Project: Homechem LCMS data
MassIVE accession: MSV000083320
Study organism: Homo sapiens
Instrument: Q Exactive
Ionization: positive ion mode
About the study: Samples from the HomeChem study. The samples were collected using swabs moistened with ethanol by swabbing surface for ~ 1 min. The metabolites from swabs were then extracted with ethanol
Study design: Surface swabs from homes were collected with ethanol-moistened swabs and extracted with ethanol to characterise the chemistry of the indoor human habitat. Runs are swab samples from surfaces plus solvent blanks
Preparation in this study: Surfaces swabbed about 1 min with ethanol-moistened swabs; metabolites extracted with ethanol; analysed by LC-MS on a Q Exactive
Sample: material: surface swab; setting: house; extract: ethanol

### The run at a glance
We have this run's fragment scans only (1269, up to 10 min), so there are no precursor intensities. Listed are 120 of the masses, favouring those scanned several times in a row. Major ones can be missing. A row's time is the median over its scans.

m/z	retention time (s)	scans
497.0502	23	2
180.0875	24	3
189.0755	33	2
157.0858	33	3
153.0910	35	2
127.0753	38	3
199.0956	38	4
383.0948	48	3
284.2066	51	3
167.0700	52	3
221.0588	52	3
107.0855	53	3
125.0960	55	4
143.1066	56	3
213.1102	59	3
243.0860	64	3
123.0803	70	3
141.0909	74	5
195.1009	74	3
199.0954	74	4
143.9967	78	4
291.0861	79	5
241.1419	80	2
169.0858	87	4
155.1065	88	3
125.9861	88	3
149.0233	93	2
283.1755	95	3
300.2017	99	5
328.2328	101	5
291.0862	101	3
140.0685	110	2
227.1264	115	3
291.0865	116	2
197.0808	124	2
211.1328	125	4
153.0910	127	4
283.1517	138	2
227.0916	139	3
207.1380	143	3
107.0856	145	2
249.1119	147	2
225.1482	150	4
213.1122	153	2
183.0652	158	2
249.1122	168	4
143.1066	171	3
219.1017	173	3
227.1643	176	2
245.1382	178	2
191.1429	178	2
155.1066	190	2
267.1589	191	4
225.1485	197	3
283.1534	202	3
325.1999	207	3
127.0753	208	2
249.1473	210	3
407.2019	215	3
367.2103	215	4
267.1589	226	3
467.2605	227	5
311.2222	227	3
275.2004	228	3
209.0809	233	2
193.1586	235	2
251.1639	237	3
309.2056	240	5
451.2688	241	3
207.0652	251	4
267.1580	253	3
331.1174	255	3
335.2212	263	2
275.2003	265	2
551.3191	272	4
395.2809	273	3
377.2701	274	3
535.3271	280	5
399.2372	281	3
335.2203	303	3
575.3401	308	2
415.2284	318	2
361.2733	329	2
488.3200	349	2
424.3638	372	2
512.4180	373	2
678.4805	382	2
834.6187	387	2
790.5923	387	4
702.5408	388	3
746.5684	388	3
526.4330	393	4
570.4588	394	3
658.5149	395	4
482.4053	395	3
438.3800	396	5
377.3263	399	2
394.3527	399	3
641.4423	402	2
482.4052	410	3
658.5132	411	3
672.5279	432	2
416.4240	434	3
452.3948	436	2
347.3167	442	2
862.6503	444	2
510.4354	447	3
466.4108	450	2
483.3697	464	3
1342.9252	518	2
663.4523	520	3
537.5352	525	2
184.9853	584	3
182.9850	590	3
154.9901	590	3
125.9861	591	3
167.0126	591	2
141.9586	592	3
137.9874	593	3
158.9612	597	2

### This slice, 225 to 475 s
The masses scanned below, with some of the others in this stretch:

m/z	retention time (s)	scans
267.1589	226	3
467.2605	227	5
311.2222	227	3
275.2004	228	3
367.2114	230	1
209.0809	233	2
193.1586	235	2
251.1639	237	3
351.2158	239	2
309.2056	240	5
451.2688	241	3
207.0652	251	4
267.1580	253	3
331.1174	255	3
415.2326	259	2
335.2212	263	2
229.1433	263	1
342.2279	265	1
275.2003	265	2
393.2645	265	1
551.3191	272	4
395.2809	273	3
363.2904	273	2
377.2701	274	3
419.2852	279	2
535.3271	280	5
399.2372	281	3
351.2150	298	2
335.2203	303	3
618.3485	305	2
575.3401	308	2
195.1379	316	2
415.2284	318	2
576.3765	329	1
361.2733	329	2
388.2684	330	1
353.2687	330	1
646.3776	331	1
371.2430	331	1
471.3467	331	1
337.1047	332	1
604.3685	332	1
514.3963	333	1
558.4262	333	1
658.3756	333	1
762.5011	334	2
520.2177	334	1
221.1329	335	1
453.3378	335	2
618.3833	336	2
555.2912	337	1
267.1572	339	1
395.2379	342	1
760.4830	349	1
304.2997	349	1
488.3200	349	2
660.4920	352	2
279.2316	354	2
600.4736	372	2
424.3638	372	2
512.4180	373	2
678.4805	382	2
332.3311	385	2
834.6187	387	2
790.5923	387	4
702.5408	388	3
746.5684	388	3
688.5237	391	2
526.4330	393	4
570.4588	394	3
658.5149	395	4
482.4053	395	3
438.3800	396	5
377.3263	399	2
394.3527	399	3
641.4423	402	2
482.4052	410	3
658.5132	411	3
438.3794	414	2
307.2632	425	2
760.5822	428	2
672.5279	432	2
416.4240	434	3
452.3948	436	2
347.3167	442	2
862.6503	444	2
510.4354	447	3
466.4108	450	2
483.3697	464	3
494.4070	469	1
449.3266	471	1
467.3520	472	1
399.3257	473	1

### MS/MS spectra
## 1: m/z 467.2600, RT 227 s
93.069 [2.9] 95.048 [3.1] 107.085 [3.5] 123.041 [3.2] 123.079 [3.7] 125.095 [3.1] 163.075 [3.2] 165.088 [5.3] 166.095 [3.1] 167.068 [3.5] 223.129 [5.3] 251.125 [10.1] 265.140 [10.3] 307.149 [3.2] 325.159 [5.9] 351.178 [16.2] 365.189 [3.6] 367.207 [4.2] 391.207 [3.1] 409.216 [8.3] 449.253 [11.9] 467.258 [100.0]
Small ions: 107.085 C8H11+, 93.069 C7H9+. No formula scored well. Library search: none.

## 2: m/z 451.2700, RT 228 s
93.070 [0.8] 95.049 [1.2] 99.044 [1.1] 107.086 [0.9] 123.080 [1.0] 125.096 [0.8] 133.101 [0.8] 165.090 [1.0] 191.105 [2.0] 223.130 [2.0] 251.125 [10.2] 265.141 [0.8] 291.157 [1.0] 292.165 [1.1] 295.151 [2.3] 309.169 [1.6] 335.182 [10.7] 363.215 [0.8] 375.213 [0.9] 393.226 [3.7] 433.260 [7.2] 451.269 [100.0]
Precursor loses H2O to 433.260. Small ions: 133.101 C10H13+, 125.096 C8H13O+, 123.080 C8H11O+, 107.086 C8H11+, 95.049 C6H7O+, 93.070 C7H9+. No formula scored well. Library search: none.

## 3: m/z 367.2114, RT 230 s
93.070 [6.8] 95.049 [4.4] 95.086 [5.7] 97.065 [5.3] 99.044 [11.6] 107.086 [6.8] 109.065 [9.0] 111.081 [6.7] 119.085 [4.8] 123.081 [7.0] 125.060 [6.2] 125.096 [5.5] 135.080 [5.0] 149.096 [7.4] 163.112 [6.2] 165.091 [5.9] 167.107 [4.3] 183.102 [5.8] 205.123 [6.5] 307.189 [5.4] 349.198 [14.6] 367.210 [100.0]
Ion formula probably C20H31O6+.
Assigned peaks: m/z 93.070 C7H9+; m/z 95.049 C6H7O+; m/z 95.086 C7H11+; m/z 97.065 C6H9O+; m/z 99.044 C5H7O2+; m/z 107.086 C8H11+; m/z 109.065 C7H9O+; m/z 111.081 C7H11O+; m/z 119.085 C9H11+; m/z 123.081 C8H11O+; m/z 125.060 C7H9O2+; m/z 125.096 C8H13O+; m/z 135.080 C9H11O+; m/z 149.096 C10H13O+; m/z 163.112 C11H15O+; m/z 165.091 C10H13O2+; m/z 167.107 C10H15O2+; m/z 183.102 C10H15O3+; m/z 205.123 C13H17O2+; m/z 307.189 C18H27O4+; m/z 367.210 C20H31O6+ (precursor)

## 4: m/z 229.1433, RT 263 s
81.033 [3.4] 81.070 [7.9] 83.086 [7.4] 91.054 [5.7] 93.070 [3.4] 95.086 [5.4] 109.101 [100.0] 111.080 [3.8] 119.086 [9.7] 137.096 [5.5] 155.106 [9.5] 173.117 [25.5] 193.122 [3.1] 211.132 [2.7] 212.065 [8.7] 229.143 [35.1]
C12H21O4+; most likely C12H20O4 as [M+H]+. No structure assigned.
Assigned peaks: m/z 81.070 C6H9+; m/z 83.086 C6H11+; m/z 91.054 C7H7+; m/z 95.086 C7H11+; m/z 109.101 C8H13+; m/z 119.086 C9H11+; m/z 137.096 C9H13O+; m/z 155.106 C9H15O2+; m/z 173.117 C9H17O3+; m/z 229.143 C12H21O4+ (precursor)

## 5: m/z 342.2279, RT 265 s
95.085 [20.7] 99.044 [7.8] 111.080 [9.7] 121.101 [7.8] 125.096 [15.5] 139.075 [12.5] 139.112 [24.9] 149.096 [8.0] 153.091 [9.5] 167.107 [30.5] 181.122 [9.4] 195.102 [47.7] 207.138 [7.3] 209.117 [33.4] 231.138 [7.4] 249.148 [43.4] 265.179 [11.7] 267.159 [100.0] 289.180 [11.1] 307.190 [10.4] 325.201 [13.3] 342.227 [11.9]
The ion is C18H32NO5+.
Assigned peaks: m/z 95.085 C7H11+; m/z 99.044 C5H7O2+; m/z 111.080 C7H11O+; m/z 121.101 C9H13+; m/z 125.096 C8H13O+; m/z 139.075 C8H11O2+; m/z 139.112 C9H15O+; m/z 149.096 C10H13O+; m/z 153.091 C9H13O2+; m/z 167.107 C10H15O2+; m/z 181.122 C11H17O2+; m/z 195.102 C11H15O3+; m/z 207.138 C13H19O2+; m/z 209.117 C12H17O3+; m/z 231.138 C15H19O2+; m/z 249.148 C15H21O3+; m/z 265.179 C16H25O3+; m/z 267.159 C15H23O4+; m/z 289.180 C18H25O3+; m/z 307.190 C18H27O4+; m/z 325.201 C18H29O5+; m/z 342.227 C18H32NO5+ (precursor)

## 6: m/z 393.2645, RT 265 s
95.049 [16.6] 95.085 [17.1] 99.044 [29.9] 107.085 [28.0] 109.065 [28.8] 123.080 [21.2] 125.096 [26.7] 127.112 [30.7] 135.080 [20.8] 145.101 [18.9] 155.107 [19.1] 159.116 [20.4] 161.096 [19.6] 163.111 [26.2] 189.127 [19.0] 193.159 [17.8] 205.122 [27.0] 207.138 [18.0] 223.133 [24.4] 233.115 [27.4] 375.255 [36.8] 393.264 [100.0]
Ion formula probably C23H37O5+.
Assigned peaks: m/z 95.049 C6H7O+; m/z 95.085 C7H11+; m/z 99.044 C5H7O2+; m/z 107.085 C8H11+; m/z 109.065 C7H9O+; m/z 123.080 C8H11O+; m/z 125.096 C8H13O+; m/z 127.112 C8H15O+; m/z 135.080 C9H11O+; m/z 145.101 C11H13+; m/z 155.107 C9H15O2+; m/z 159.116 C12H15+; m/z 161.096 C11H13O+; m/z 163.111 C11H15O+; m/z 189.127 C13H17O+; m/z 193.159 C13H21O+; m/z 205.122 C13H17O2+; m/z 207.138 C13H19O2+; m/z 223.133 C13H19O3+; m/z 375.255 C23H35O4+; m/z 393.264 C23H37O5+ (precursor)

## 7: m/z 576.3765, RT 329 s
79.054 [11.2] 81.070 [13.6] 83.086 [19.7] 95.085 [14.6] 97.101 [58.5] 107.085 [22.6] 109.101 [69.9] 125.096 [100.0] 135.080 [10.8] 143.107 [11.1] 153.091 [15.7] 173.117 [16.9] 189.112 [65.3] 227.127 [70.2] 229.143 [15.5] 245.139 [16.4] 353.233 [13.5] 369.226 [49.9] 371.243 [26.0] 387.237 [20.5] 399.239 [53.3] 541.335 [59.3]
Ion formula probably C29H54NO10+.
Assigned peaks: m/z 79.054 C6H7+; m/z 81.070 C6H9+; m/z 83.086 C6H11+; m/z 95.085 C7H11+; m/z 97.101 C7H13+; m/z 107.085 C8H11+; m/z 109.101 C8H13+; m/z 125.096 C8H13O+; m/z 135.080 C9H11O+; m/z 143.107 C8H15O2+; m/z 153.091 C9H13O2+; m/z 173.117 C9H17O3+; m/z 189.112 C9H17O4+; m/z 227.127 C12H19O4+; m/z 229.143 C12H21O4+; m/z 245.139 C12H21O5+; m/z 353.233 C20H33O5+; m/z 369.226 C20H33O6+; m/z 371.243 C20H35O6+; m/z 387.237 C20H35O7+; m/z 399.239 C21H35O7+; m/z 541.335 C29H49O9+

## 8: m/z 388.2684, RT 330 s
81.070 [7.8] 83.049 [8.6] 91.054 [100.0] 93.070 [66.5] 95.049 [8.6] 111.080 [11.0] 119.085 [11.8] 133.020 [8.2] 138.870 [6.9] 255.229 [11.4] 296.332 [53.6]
Small ions: 119.085 C9H11+, 95.049 C6H7O+, 93.070 C7H9+, 91.054 C7H7+, 83.049 C5H7O+, 81.070 C6H9+. Often a marker: 91.054 (benzyl or tropylium); isomers are possible. Candidate ion formulas, none certain: C21H42NOS2+ 0.38. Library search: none.

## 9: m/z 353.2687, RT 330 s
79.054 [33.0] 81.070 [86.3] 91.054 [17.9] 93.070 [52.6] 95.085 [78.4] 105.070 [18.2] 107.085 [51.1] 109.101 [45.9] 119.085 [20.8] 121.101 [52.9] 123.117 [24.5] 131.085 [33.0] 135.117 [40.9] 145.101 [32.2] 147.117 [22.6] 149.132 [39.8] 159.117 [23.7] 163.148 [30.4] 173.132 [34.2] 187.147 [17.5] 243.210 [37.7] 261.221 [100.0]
A weak lead: MG 18:3, C21H36O4, [M+H]+.
Assigned peaks: m/z 79.054 C6H7+; m/z 81.070 C6H9+; m/z 91.054 C7H7+; m/z 93.070 C7H9+; m/z 95.085 C7H11+; m/z 105.070 C8H9+; m/z 107.085 C8H11+; m/z 109.101 C8H13+; m/z 119.085 C9H11+; m/z 121.101 C9H13+; m/z 123.117 C9H15+; m/z 131.085 C10H11+; m/z 135.117 C10H15+; m/z 145.101 C11H13+; m/z 147.117 C11H15+; m/z 149.132 C11H17+; m/z 159.117 C12H15+; m/z 163.148 C12H19+; m/z 173.132 C13H17+; m/z 187.147 C14H19+; m/z 243.210 C18H27+; m/z 261.221 C18H29O+

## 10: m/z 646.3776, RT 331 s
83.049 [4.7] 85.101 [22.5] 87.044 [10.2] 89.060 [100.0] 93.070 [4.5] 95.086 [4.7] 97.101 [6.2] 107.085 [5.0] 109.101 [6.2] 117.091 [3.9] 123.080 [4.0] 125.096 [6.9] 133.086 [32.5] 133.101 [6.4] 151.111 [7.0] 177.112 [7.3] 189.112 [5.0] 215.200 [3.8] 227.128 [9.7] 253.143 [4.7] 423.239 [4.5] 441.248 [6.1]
Ion formula probably C32H56NO12+. The call may need more than this one scan.
Assigned peaks: m/z 83.049 C5H7O+; m/z 85.101 C6H13+; m/z 87.044 C4H7O2+; m/z 89.060 C4H9O2+; m/z 93.070 C7H9+; m/z 95.086 C7H11+; m/z 97.101 C7H13+; m/z 107.085 C8H11+; m/z 109.101 C8H13+; m/z 125.096 C8H13O+; m/z 133.086 C6H13O3+; m/z 133.101 C10H13+; m/z 151.111 C10H15O+; m/z 177.112 C8H17O4+; m/z 189.112 C9H17O4+; m/z 227.128 C12H19O4+; m/z 253.143 C14H21O4+; m/z 423.239 C23H35O7+; m/z 441.248 C23H37O8+

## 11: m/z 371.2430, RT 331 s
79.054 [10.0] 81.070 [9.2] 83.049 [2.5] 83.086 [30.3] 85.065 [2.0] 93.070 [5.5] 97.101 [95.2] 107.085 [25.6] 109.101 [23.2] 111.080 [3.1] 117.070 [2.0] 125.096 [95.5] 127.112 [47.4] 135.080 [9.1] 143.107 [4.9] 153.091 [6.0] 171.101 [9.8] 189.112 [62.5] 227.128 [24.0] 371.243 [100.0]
C20H35O6+; most likely C20H34O6 as [M+H]+. No structure assigned.
Assigned peaks: m/z 79.054 C6H7+; m/z 81.070 C6H9+; m/z 83.086 C6H11+; m/z 93.070 C7H9+; m/z 97.101 C7H13+; m/z 107.085 C8H11+; m/z 109.101 C8H13+; m/z 125.096 C8H13O+; m/z 127.112 C8H15O+; m/z 135.080 C9H11O+; m/z 143.107 C8H15O2+; m/z 153.091 C9H13O2+; m/z 171.101 C9H15O3+; m/z 189.112 C9H17O4+; m/z 227.128 C12H19O4+; m/z 371.243 C20H35O6+ (precursor)

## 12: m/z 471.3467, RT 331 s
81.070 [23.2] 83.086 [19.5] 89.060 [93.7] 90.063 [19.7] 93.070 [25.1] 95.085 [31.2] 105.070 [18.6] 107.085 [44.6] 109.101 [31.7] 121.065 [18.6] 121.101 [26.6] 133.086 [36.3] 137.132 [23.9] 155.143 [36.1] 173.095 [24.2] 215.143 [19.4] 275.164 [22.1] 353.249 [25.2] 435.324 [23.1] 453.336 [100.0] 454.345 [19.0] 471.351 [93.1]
Precursor loses H2O to 453.336, 2 H2O to 435.324. Small ions: 155.143 C10H19O+, 137.132 C10H17+, 121.101 C9H13+, 121.065 C8H9O+, 109.101 C8H13+, 107.085 C8H11+, 105.070 C8H9+, 95.085 C7H11+, 93.070 C7H9+, 89.060 C4H9O2+, 83.086 C6H11+, 81.070 C6H9+. Often a marker: 89.060 (polyethylene glycol unit); isomers are possible. No formula scored well. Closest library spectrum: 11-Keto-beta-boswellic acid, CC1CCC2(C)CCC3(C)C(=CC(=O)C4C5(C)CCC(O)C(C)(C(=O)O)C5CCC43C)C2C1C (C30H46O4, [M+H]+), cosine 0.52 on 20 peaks; too weak to name it.

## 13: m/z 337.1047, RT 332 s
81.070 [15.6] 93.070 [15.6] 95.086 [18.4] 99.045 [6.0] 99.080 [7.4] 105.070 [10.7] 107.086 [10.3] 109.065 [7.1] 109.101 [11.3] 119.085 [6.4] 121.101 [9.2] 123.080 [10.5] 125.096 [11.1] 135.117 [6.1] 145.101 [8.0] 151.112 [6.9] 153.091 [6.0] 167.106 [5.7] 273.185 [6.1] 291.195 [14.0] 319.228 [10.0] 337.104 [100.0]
Ion formula probably C18H18NaO5+.
Assigned peaks: m/z 81.070 C6H9+; m/z 93.070 C7H9+; m/z 95.086 C7H11+; m/z 99.045 C5H7O2+; m/z 99.080 C6H11O+; m/z 105.070 C8H9+; m/z 107.086 C8H11+; m/z 109.065 C7H9O+; m/z 109.101 C8H13+; m/z 119.085 C9H11+; m/z 121.101 C9H13+; m/z 123.080 C8H11O+; m/z 125.096 C8H13O+; m/z 135.117 C10H15+; m/z 145.101 C11H13+; m/z 151.112 C10H15O+; m/z 153.091 C9H13O2+; m/z 167.106 C10H15O2+; m/z 337.104 C18H18NaO5+ (precursor)

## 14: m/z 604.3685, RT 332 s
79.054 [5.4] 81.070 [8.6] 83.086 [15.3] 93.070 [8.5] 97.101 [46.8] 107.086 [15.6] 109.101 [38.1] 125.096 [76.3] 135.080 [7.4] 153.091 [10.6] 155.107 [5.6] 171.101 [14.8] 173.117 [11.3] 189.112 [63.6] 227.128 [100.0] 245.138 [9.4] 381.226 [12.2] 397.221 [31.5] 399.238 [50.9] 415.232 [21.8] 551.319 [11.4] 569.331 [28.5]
Ion formula probably C30H54NO11+.
Assigned peaks: m/z 79.054 C6H7+; m/z 81.070 C6H9+; m/z 83.086 C6H11+; m/z 93.070 C7H9+; m/z 97.101 C7H13+; m/z 107.086 C8H11+; m/z 109.101 C8H13+; m/z 125.096 C8H13O+; m/z 135.080 C9H11O+; m/z 153.091 C9H13O2+; m/z 155.107 C9H15O2+; m/z 171.101 C9H15O3+; m/z 173.117 C9H17O3+; m/z 189.112 C9H17O4+; m/z 227.128 C12H19O4+; m/z 245.138 C12H21O5+; m/z 381.226 C21H33O6+; m/z 397.221 C21H33O7+; m/z 399.238 C21H35O7+; m/z 415.232 C21H35O8+; m/z 551.319 C30H47O9+; m/z 569.331 C30H49O10+

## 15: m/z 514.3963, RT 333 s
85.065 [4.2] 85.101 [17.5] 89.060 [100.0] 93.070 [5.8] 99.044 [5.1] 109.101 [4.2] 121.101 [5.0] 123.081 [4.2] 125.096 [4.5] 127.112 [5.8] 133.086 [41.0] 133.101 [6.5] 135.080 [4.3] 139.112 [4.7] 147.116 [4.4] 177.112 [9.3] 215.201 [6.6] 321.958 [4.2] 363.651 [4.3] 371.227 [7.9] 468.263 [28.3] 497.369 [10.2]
C25H56NO9+; most likely C25H52O9 as [M+NH4]+. No structure assigned. A better scan would help confirm this.
Assigned peaks: m/z 85.065 C5H9O+; m/z 85.101 C6H13+; m/z 89.060 C4H9O2+; m/z 93.070 C7H9+; m/z 99.044 C5H7O2+; m/z 109.101 C8H13+; m/z 121.101 C9H13+; m/z 123.081 C8H11O+; m/z 125.096 C8H13O+; m/z 127.112 C8H15O+; m/z 133.086 C6H13O3+; m/z 133.101 C10H13+; m/z 135.080 C9H11O+; m/z 139.112 C9H15O+; m/z 147.116 C11H15+; m/z 177.112 C8H17O4+; m/z 215.201 C13H27O2+; m/z 371.227 C16H35O9+; m/z 497.369 C25H53O9+
Ranked candidates for C25H52O9 [M+NH4]+: 0.45 CCCCCCCCCOCCOCCOCCOCCOCCOCCOCCOCCO; 0.55 something else

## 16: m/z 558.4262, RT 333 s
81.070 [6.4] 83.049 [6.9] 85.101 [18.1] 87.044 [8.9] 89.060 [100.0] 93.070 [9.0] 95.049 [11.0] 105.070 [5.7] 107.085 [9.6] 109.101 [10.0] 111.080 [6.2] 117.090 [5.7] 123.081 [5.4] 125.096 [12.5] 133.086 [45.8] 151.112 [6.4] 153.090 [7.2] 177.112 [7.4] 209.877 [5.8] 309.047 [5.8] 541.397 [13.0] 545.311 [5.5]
Small ions: 151.112 C10H15O+, 133.086 C6H13O3+, 125.096 C8H13O+, 123.081 C8H11O+, 111.080 C7H11O+, 109.101 C8H13+, 107.085 C8H11+, 105.070 C8H9+, 95.049 C6H7O+, 93.070 C7H9+, 89.060 C4H9O2+, 87.044 C4H7O2+, 85.101 C6H13+, 83.049 C5H7O+, 81.070 C6H9+. Often a marker: 133.086 (polyethylene glycol unit), 89.060 (polyethylene glycol unit); isomers are possible. No formula scored well. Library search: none.

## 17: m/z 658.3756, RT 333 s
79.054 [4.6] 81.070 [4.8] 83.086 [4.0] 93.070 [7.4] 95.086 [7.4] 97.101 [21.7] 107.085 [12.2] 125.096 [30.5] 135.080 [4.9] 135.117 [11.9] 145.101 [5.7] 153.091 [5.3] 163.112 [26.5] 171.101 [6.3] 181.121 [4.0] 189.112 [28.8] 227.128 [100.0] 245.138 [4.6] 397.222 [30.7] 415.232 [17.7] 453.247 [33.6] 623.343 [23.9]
Ion formula probably C33H56NO12+. A better scan would help confirm this.
Assigned peaks: m/z 79.054 C6H7+; m/z 81.070 C6H9+; m/z 93.070 C7H9+; m/z 95.086 C7H11+; m/z 97.101 C7H13+; m/z 107.085 C8H11+; m/z 125.096 C8H13O+; m/z 135.080 C9H11O+; m/z 135.117 C10H15+; m/z 145.101 C11H13+; m/z 153.091 C9H13O2+; m/z 163.112 C11H15O+; m/z 171.101 C9H15O3+; m/z 189.112 C9H17O4+; m/z 227.128 C12H19O4+; m/z 245.138 C12H21O5+; m/z 397.222 C21H33O7+; m/z 415.232 C21H35O8+; m/z 453.247 C24H37O8+; m/z 623.343 C33H51O11+

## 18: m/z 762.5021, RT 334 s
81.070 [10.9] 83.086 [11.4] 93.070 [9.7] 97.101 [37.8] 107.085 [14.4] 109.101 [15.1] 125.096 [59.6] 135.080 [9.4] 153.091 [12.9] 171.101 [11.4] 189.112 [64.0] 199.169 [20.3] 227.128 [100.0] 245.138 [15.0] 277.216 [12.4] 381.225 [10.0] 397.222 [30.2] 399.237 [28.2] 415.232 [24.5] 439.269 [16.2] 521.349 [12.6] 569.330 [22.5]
C39H72NO13+; most likely C39H68O13 as [M+NH4]+. No structure assigned.
Assigned peaks: m/z 81.070 C6H9+; m/z 83.086 C6H11+; m/z 93.070 C7H9+; m/z 97.101 C7H13+; m/z 107.085 C8H11+; m/z 109.101 C8H13+; m/z 125.096 C8H13O+; m/z 135.080 C9H11O+; m/z 153.091 C9H13O2+; m/z 171.101 C9H15O3+; m/z 189.112 C9H17O4+; m/z 199.169 C12H23O2+; m/z 227.128 C12H19O4+; m/z 245.138 C12H21O5+; m/z 277.216 C18H29O2+; m/z 381.225 C21H33O6+; m/z 397.222 C21H33O7+; m/z 399.237 C21H35O7+; m/z 415.232 C21H35O8+; m/z 439.269 C24H39O7+

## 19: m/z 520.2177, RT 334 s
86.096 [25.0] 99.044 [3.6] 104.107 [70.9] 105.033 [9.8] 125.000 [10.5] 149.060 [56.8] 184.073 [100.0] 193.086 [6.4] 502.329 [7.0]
Candidate ion formulas, none certain: C26H34NO10+ 0.83. If C26H34NO10+: fragment formulas: 193.086 C11H13O3+, 149.060 C9H9O2+, 105.033 C7H5O+. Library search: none.

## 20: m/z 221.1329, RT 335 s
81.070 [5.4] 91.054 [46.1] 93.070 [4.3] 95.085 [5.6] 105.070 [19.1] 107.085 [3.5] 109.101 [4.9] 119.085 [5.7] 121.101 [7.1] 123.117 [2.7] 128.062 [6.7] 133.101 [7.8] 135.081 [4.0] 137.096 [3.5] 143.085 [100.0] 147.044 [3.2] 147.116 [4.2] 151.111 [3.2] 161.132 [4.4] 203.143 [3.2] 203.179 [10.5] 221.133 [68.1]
Ion formula probably C17H17+.
Assigned peaks: m/z 81.070 C6H9+; m/z 91.054 C7H7+; m/z 93.070 C7H9+; m/z 95.085 C7H11+; m/z 105.070 C8H9+; m/z 119.085 C9H11+; m/z 121.101 C9H13+; m/z 133.101 C10H13+; m/z 143.085 C11H11+; m/z 221.133 C17H17+ (precursor)

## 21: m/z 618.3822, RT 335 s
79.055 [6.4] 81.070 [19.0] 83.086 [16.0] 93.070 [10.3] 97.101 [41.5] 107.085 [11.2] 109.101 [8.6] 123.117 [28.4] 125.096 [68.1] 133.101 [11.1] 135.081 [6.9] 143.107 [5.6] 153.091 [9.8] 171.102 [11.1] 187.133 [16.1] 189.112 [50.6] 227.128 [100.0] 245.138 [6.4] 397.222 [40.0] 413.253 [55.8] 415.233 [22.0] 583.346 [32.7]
Ion formula probably C31H56NO11+.
Assigned peaks: m/z 79.055 C6H7+; m/z 81.070 C6H9+; m/z 83.086 C6H11+; m/z 93.070 C7H9+; m/z 97.101 C7H13+; m/z 107.085 C8H11+; m/z 109.101 C8H13+; m/z 123.117 C9H15+; m/z 125.096 C8H13O+; m/z 133.101 C10H13+; m/z 135.081 C9H11O+; m/z 143.107 C8H15O2+; m/z 153.091 C9H13O2+; m/z 171.102 C9H15O3+; m/z 187.133 C10H19O3+; m/z 189.112 C9H17O4+; m/z 227.128 C12H19O4+; m/z 245.138 C12H21O5+; m/z 397.222 C21H33O7+; m/z 413.253 C22H37O7+; m/z 415.233 C21H35O8+; m/z 583.346 C31H51O10+

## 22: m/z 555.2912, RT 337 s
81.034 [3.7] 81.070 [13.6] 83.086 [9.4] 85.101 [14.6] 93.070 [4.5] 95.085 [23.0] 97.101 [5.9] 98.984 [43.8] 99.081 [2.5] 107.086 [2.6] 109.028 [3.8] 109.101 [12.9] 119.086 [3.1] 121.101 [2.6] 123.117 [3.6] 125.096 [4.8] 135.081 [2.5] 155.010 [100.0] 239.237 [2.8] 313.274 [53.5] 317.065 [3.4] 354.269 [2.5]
Probably LPI 16:0, C25H49O12P, as [M+H-H2O]+.
Assigned peaks: m/z 81.070 C6H9+; m/z 83.086 C6H11+; m/z 85.101 C6H13+; m/z 93.070 C7H9+; m/z 95.085 C7H11+; m/z 97.101 C7H13+; m/z 98.984 H4O4P+; m/z 109.101 C8H13+; m/z 125.096 C8H13O+; m/z 155.010 C3H8O5P+; m/z 313.274 C19H37O3+

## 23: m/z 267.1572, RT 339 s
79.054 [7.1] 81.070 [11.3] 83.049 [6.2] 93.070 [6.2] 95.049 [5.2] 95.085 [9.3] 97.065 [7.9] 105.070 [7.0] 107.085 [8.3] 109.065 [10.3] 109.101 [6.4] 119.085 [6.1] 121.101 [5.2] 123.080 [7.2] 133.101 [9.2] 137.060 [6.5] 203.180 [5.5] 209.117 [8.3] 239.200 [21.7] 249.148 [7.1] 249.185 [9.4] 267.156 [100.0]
The ion is C13H24NaO4+. Likely class: Fatty Acyls. This ion alone may not settle the call.
Assigned peaks: m/z 79.054 C6H7+; m/z 81.070 C6H9+; m/z 83.049 C5H7O+; m/z 93.070 C7H9+; m/z 95.049 C6H7O+; m/z 95.085 C7H11+; m/z 97.065 C6H9O+; m/z 105.070 C8H9+; m/z 107.085 C8H11+; m/z 109.065 C7H9O+; m/z 109.101 C8H13+; m/z 119.085 C9H11+; m/z 121.101 C9H13+; m/z 123.080 C8H11O+; m/z 133.101 C10H13+; m/z 137.060 C8H9O2+; m/z 267.156 C13H24NaO4+ (precursor)

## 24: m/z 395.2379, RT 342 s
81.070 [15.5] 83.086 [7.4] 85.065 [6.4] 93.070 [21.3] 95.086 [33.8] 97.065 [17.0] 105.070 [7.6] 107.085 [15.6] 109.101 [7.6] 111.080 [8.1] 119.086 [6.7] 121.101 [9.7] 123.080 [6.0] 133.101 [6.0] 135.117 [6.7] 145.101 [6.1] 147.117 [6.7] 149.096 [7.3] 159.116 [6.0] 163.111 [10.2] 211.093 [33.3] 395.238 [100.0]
Ion formula probably C20H36NaO6+. This ion alone may not settle the call.
Assigned peaks: m/z 81.070 C6H9+; m/z 83.086 C6H11+; m/z 85.065 C5H9O+; m/z 93.070 C7H9+; m/z 95.086 C7H11+; m/z 97.065 C6H9O+; m/z 105.070 C8H9+; m/z 107.085 C8H11+; m/z 109.101 C8H13+; m/z 111.080 C7H11O+; m/z 119.086 C9H11+; m/z 121.101 C9H13+; m/z 123.080 C8H11O+; m/z 133.101 C10H13+; m/z 135.117 C10H15+; m/z 145.101 C11H13+; m/z 147.117 C11H15+; m/z 149.096 C10H13O+; m/z 159.116 C12H15+; m/z 163.111 C11H15O+; m/z 211.093 C9H16NaO4+; m/z 395.238 C20H36NaO6+ (precursor)

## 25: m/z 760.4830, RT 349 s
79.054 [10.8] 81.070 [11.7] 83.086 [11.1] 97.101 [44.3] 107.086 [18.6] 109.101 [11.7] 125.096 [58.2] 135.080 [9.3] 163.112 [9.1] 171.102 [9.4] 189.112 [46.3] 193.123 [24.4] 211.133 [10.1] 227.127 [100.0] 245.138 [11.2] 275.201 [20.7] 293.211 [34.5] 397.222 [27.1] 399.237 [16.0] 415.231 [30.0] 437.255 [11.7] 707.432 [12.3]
C39H70NO13+; most likely C39H66O13 as [M+NH4]+. No structure assigned.
Assigned peaks: m/z 79.054 C6H7+; m/z 81.070 C6H9+; m/z 83.086 C6H11+; m/z 97.101 C7H13+; m/z 107.086 C8H11+; m/z 109.101 C8H13+; m/z 125.096 C8H13O+; m/z 135.080 C9H11O+; m/z 163.112 C11H15O+; m/z 171.102 C9H15O3+; m/z 189.112 C9H17O4+; m/z 193.123 C12H17O2+; m/z 211.133 C12H19O3+; m/z 227.127 C12H19O4+; m/z 245.138 C12H21O5+; m/z 275.201 C18H27O2+; m/z 293.211 C18H29O3+; m/z 397.222 C21H33O7+; m/z 399.237 C21H35O7+; m/z 415.231 C21H35O8+; m/z 437.255 C24H37O7+

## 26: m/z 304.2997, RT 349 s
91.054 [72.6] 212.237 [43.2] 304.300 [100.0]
Benzododecinium, CCCCCCCCCCCC[N+](C)(C)Cc1ccccc1 or a close isomer (C21H38N, [M]+). Likely class: Benzene and substituted derivatives.
Assigned peaks: m/z 91.054 C7H7+; m/z 212.237 C14H30N+; m/z 304.300 C21H38N+ (precursor)

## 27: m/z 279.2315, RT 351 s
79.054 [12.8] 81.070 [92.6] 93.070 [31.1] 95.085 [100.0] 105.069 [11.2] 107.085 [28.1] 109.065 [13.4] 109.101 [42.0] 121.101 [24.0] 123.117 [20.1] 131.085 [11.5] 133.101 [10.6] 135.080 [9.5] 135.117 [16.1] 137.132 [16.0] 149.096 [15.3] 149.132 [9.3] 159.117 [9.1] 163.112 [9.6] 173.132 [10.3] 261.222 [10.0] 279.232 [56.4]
Probably FA 18:3, C18H30O2, as [M+H]+.
Assigned peaks: m/z 79.054 C6H7+; m/z 81.070 C6H9+; m/z 93.070 C7H9+; m/z 95.085 C7H11+; m/z 105.069 C8H9+; m/z 107.085 C8H11+; m/z 109.065 C7H9O+; m/z 109.101 C8H13+; m/z 121.101 C9H13+; m/z 123.117 C9H15+; m/z 131.085 C10H11+; m/z 133.101 C10H13+; m/z 135.080 C9H11O+; m/z 135.117 C10H15+; m/z 137.132 C10H17+; m/z 149.096 C10H13O+; m/z 149.132 C11H17+; m/z 163.112 C11H15O+; m/z 261.222 C18H29O+; m/z 279.232 C18H31O2+ (precursor)

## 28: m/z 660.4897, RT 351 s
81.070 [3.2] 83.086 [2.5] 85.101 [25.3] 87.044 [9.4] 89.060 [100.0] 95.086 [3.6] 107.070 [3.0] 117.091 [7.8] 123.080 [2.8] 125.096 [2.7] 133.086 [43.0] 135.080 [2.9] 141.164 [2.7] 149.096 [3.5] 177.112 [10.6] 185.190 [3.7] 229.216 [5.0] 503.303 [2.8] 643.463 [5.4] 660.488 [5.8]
[M+NH4]+ of C32H66O12; a weak lead is CCCCCCCCCCOCCOCCOCCOCCOCCOCCOCCOCCOCCOCCOCCO or something close to it. Likely class: Organooxygen compounds.
Assigned peaks: m/z 85.101 C6H13+; m/z 87.044 C4H7O2+; m/z 89.060 C4H9O2+; m/z 117.091 C6H13O2+; m/z 133.086 C6H13O3+; m/z 177.112 C8H17O4+; m/z 229.216 C14H29O2+; m/z 643.463 C32H67O12+; m/z 660.488 C32H70NO12+ (precursor)

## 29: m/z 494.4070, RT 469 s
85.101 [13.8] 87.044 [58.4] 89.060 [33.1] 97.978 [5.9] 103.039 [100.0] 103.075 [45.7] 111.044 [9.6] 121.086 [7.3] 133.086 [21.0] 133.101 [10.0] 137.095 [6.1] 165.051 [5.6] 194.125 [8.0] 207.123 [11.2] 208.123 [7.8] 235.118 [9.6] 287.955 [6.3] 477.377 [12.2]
C26H56NO7+; most likely C26H52O7 as [M+NH4]+. No structure assigned.
Assigned peaks: m/z 85.101 C6H13+; m/z 87.044 C4H7O2+; m/z 103.039 C4H7O3+; m/z 103.075 C5H11O2+; m/z 111.044 C6H7O2+; m/z 121.086 C5H13O3+; m/z 133.101 C10H13+; m/z 137.095 C9H13O+; m/z 207.123 C9H19O5+; m/z 235.118 C10H19O6+; m/z 477.377 C26H53O7+
Ranked candidates for C26H52O7 [M+NH4]+: 0.43 CCCCCCCCCCCCCCCCOCCOCCOCCOCCOCC(=O)O; 0.03 CCCCCCCCCCCCCCCCOC(=O)COCCOCCOCCOCCO (in silico); 0.54 something else

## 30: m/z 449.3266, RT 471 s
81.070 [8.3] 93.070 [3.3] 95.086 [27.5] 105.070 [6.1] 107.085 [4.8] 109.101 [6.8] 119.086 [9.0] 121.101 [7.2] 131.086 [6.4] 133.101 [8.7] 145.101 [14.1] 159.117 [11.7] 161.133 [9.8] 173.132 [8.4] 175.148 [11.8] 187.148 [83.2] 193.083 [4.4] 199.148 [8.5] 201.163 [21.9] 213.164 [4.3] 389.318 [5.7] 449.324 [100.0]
Precursor ion composition C27H45O5+; no structure assigned.
Assigned peaks: m/z 81.070 C6H9+; m/z 95.086 C7H11+; m/z 105.070 C8H9+; m/z 107.085 C8H11+; m/z 109.101 C8H13+; m/z 119.086 C9H11+; m/z 121.101 C9H13+; m/z 131.086 C10H11+; m/z 133.101 C10H13+; m/z 145.101 C11H13+; m/z 159.117 C12H15+; m/z 161.133 C12H17+; m/z 173.132 C13H17+; m/z 175.148 C13H19+; m/z 187.148 C14H19+; m/z 199.148 C15H19+; m/z 201.163 C15H21+; m/z 213.164 C16H21+; m/z 449.324 C27H45O5+ (precursor)

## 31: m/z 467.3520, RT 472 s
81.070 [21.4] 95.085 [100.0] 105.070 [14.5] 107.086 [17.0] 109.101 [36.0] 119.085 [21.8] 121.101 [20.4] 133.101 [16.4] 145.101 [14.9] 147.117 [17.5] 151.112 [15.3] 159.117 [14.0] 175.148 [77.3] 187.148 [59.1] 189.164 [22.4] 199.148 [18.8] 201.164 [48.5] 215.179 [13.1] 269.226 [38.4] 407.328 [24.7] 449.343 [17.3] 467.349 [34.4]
The ion is C31H47O3+. Likely class: Prenol lipids.
Assigned peaks: m/z 81.070 C6H9+; m/z 95.085 C7H11+; m/z 105.070 C8H9+; m/z 107.086 C8H11+; m/z 109.101 C8H13+; m/z 119.085 C9H11+; m/z 121.101 C9H13+; m/z 133.101 C10H13+; m/z 145.101 C11H13+; m/z 147.117 C11H15+; m/z 151.112 C10H15O+; m/z 159.117 C12H15+; m/z 175.148 C13H19+; m/z 187.148 C14H19+; m/z 189.164 C14H21+; m/z 199.148 C15H19+; m/z 201.164 C15H21+; m/z 215.179 C16H23+; m/z 269.226 C20H29+; m/z 449.343 C31H45O2+; m/z 467.349 C31H47O3+ (precursor)

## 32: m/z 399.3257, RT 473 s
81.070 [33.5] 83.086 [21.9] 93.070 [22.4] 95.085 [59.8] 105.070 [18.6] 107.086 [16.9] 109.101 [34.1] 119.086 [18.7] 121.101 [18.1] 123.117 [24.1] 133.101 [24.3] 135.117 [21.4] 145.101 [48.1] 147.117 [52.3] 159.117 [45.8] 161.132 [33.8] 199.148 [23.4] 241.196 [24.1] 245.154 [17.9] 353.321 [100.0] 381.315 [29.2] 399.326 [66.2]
The ion is C27H43O2+.
Assigned peaks: m/z 81.070 C6H9+; m/z 83.086 C6H11+; m/z 93.070 C7H9+; m/z 95.085 C7H11+; m/z 105.070 C8H9+; m/z 107.086 C8H11+; m/z 109.101 C8H13+; m/z 119.086 C9H11+; m/z 121.101 C9H13+; m/z 123.117 C9H15+; m/z 133.101 C10H13+; m/z 135.117 C10H15+; m/z 145.101 C11H13+; m/z 147.117 C11H15+; m/z 159.117 C12H15+; m/z 161.132 C12H17+; m/z 199.148 C15H19+; m/z 245.154 C16H21O2+; m/z 353.321 C26H41+; m/z 381.315 C27H41O+; m/z 399.326 C27H43O2+ (precursor)

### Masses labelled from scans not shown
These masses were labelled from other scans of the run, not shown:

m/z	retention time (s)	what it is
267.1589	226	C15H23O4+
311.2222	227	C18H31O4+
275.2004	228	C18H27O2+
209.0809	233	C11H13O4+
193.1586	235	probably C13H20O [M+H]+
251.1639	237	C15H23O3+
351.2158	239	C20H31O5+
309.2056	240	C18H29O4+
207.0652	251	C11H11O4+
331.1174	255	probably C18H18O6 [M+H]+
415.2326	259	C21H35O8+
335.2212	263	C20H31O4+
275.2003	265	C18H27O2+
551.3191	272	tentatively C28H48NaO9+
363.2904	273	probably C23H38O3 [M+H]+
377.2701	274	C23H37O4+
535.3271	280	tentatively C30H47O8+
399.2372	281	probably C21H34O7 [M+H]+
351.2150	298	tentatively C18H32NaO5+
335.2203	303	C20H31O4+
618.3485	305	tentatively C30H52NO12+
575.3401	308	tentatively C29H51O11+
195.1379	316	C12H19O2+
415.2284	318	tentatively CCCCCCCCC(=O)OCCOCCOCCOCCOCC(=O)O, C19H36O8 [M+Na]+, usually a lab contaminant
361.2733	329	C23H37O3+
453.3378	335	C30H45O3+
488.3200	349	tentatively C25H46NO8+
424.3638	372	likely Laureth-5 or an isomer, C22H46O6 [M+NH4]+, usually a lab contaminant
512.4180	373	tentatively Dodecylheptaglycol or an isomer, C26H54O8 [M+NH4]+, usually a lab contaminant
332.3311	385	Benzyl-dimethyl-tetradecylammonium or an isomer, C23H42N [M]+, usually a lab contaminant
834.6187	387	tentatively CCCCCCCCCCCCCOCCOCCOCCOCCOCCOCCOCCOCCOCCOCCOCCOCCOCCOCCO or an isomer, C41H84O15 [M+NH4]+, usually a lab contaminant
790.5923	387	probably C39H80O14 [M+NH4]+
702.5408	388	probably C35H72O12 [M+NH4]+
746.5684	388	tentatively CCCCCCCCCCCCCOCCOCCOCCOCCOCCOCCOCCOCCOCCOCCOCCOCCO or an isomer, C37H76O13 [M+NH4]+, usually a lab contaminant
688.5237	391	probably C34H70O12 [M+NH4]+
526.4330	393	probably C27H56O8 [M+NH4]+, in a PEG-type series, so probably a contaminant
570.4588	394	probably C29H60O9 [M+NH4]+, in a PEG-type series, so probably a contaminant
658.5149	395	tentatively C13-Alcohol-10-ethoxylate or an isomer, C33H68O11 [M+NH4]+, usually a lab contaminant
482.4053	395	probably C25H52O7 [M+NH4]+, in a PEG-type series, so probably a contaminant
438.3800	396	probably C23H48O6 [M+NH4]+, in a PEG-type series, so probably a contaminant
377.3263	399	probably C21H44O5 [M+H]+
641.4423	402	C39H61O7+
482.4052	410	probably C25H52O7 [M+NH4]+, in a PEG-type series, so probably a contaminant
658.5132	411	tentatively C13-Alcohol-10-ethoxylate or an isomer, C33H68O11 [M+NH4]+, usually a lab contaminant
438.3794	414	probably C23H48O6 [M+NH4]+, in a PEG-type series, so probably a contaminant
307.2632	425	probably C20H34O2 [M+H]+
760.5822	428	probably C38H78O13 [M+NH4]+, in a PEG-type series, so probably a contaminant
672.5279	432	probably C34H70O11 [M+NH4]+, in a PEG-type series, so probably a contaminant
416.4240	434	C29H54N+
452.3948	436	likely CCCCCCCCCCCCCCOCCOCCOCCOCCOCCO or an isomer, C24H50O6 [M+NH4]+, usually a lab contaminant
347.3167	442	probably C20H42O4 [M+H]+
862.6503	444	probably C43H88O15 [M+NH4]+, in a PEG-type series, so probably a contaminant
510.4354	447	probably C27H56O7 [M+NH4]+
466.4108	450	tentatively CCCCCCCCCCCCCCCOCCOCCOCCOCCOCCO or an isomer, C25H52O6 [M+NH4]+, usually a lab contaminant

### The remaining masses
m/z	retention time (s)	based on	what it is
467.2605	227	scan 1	not assigned
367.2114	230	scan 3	tentatively C20H31O6+
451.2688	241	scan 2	not assigned
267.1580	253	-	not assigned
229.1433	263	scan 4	probably C12H20O4 [M+H]+
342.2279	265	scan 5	C18H32NO5+
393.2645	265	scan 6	tentatively C23H37O5+
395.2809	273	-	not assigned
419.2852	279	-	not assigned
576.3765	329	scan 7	tentatively C29H54NO10+
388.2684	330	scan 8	not assigned
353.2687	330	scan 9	tentatively MG 18:3, C21H36O4 [M+H]+
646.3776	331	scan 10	tentatively C32H56NO12+
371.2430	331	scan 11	probably C20H34O6 [M+H]+
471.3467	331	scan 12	not assigned
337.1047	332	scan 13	tentatively C18H18NaO5+
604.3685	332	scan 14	tentatively C30H54NO11+
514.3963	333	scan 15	probably C25H52O9 [M+NH4]+
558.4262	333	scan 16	not assigned
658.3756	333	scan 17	tentatively C33H56NO12+
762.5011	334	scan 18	probably C39H68O13 [M+NH4]+
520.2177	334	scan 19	not assigned
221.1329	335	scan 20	tentatively C17H17+
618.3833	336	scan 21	tentatively C31H56NO11+
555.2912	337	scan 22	likely LPI 16:0, C25H49O12P [M+H-H2O]+
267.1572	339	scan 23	probably C13H24NaO4+
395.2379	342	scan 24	tentatively C20H36NaO6+
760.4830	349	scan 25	probably C39H66O13 [M+NH4]+
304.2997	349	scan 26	Benzododecinium or an isomer, C21H38N [M]+, usually a lab contaminant
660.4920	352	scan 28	tentatively CCCCCCCCCCOCCOCCOCCOCCOCCOCCOCCOCCOCCOCCOCCO or an isomer, C32H66O12 [M+NH4]+, usually a lab contaminant
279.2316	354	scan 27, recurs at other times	likely FA 18:3, C18H30O2 [M+H]+ (perhaps background, or a peak's tail)
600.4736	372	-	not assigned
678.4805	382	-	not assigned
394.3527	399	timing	probably [M+NH4]+ of the molecule that gives 377.3263 (C21H44O5)
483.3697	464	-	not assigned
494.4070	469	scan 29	probably C26H52O7 [M+NH4]+
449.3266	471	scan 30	C27H45O5+
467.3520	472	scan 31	C31H47O3+
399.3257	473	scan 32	C27H43O2+

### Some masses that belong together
- At 399 s, 2 masses probably come from one molecule, C21H44O5: 377.3263 [M+H]+ and 394.3527 [M+NH4]+.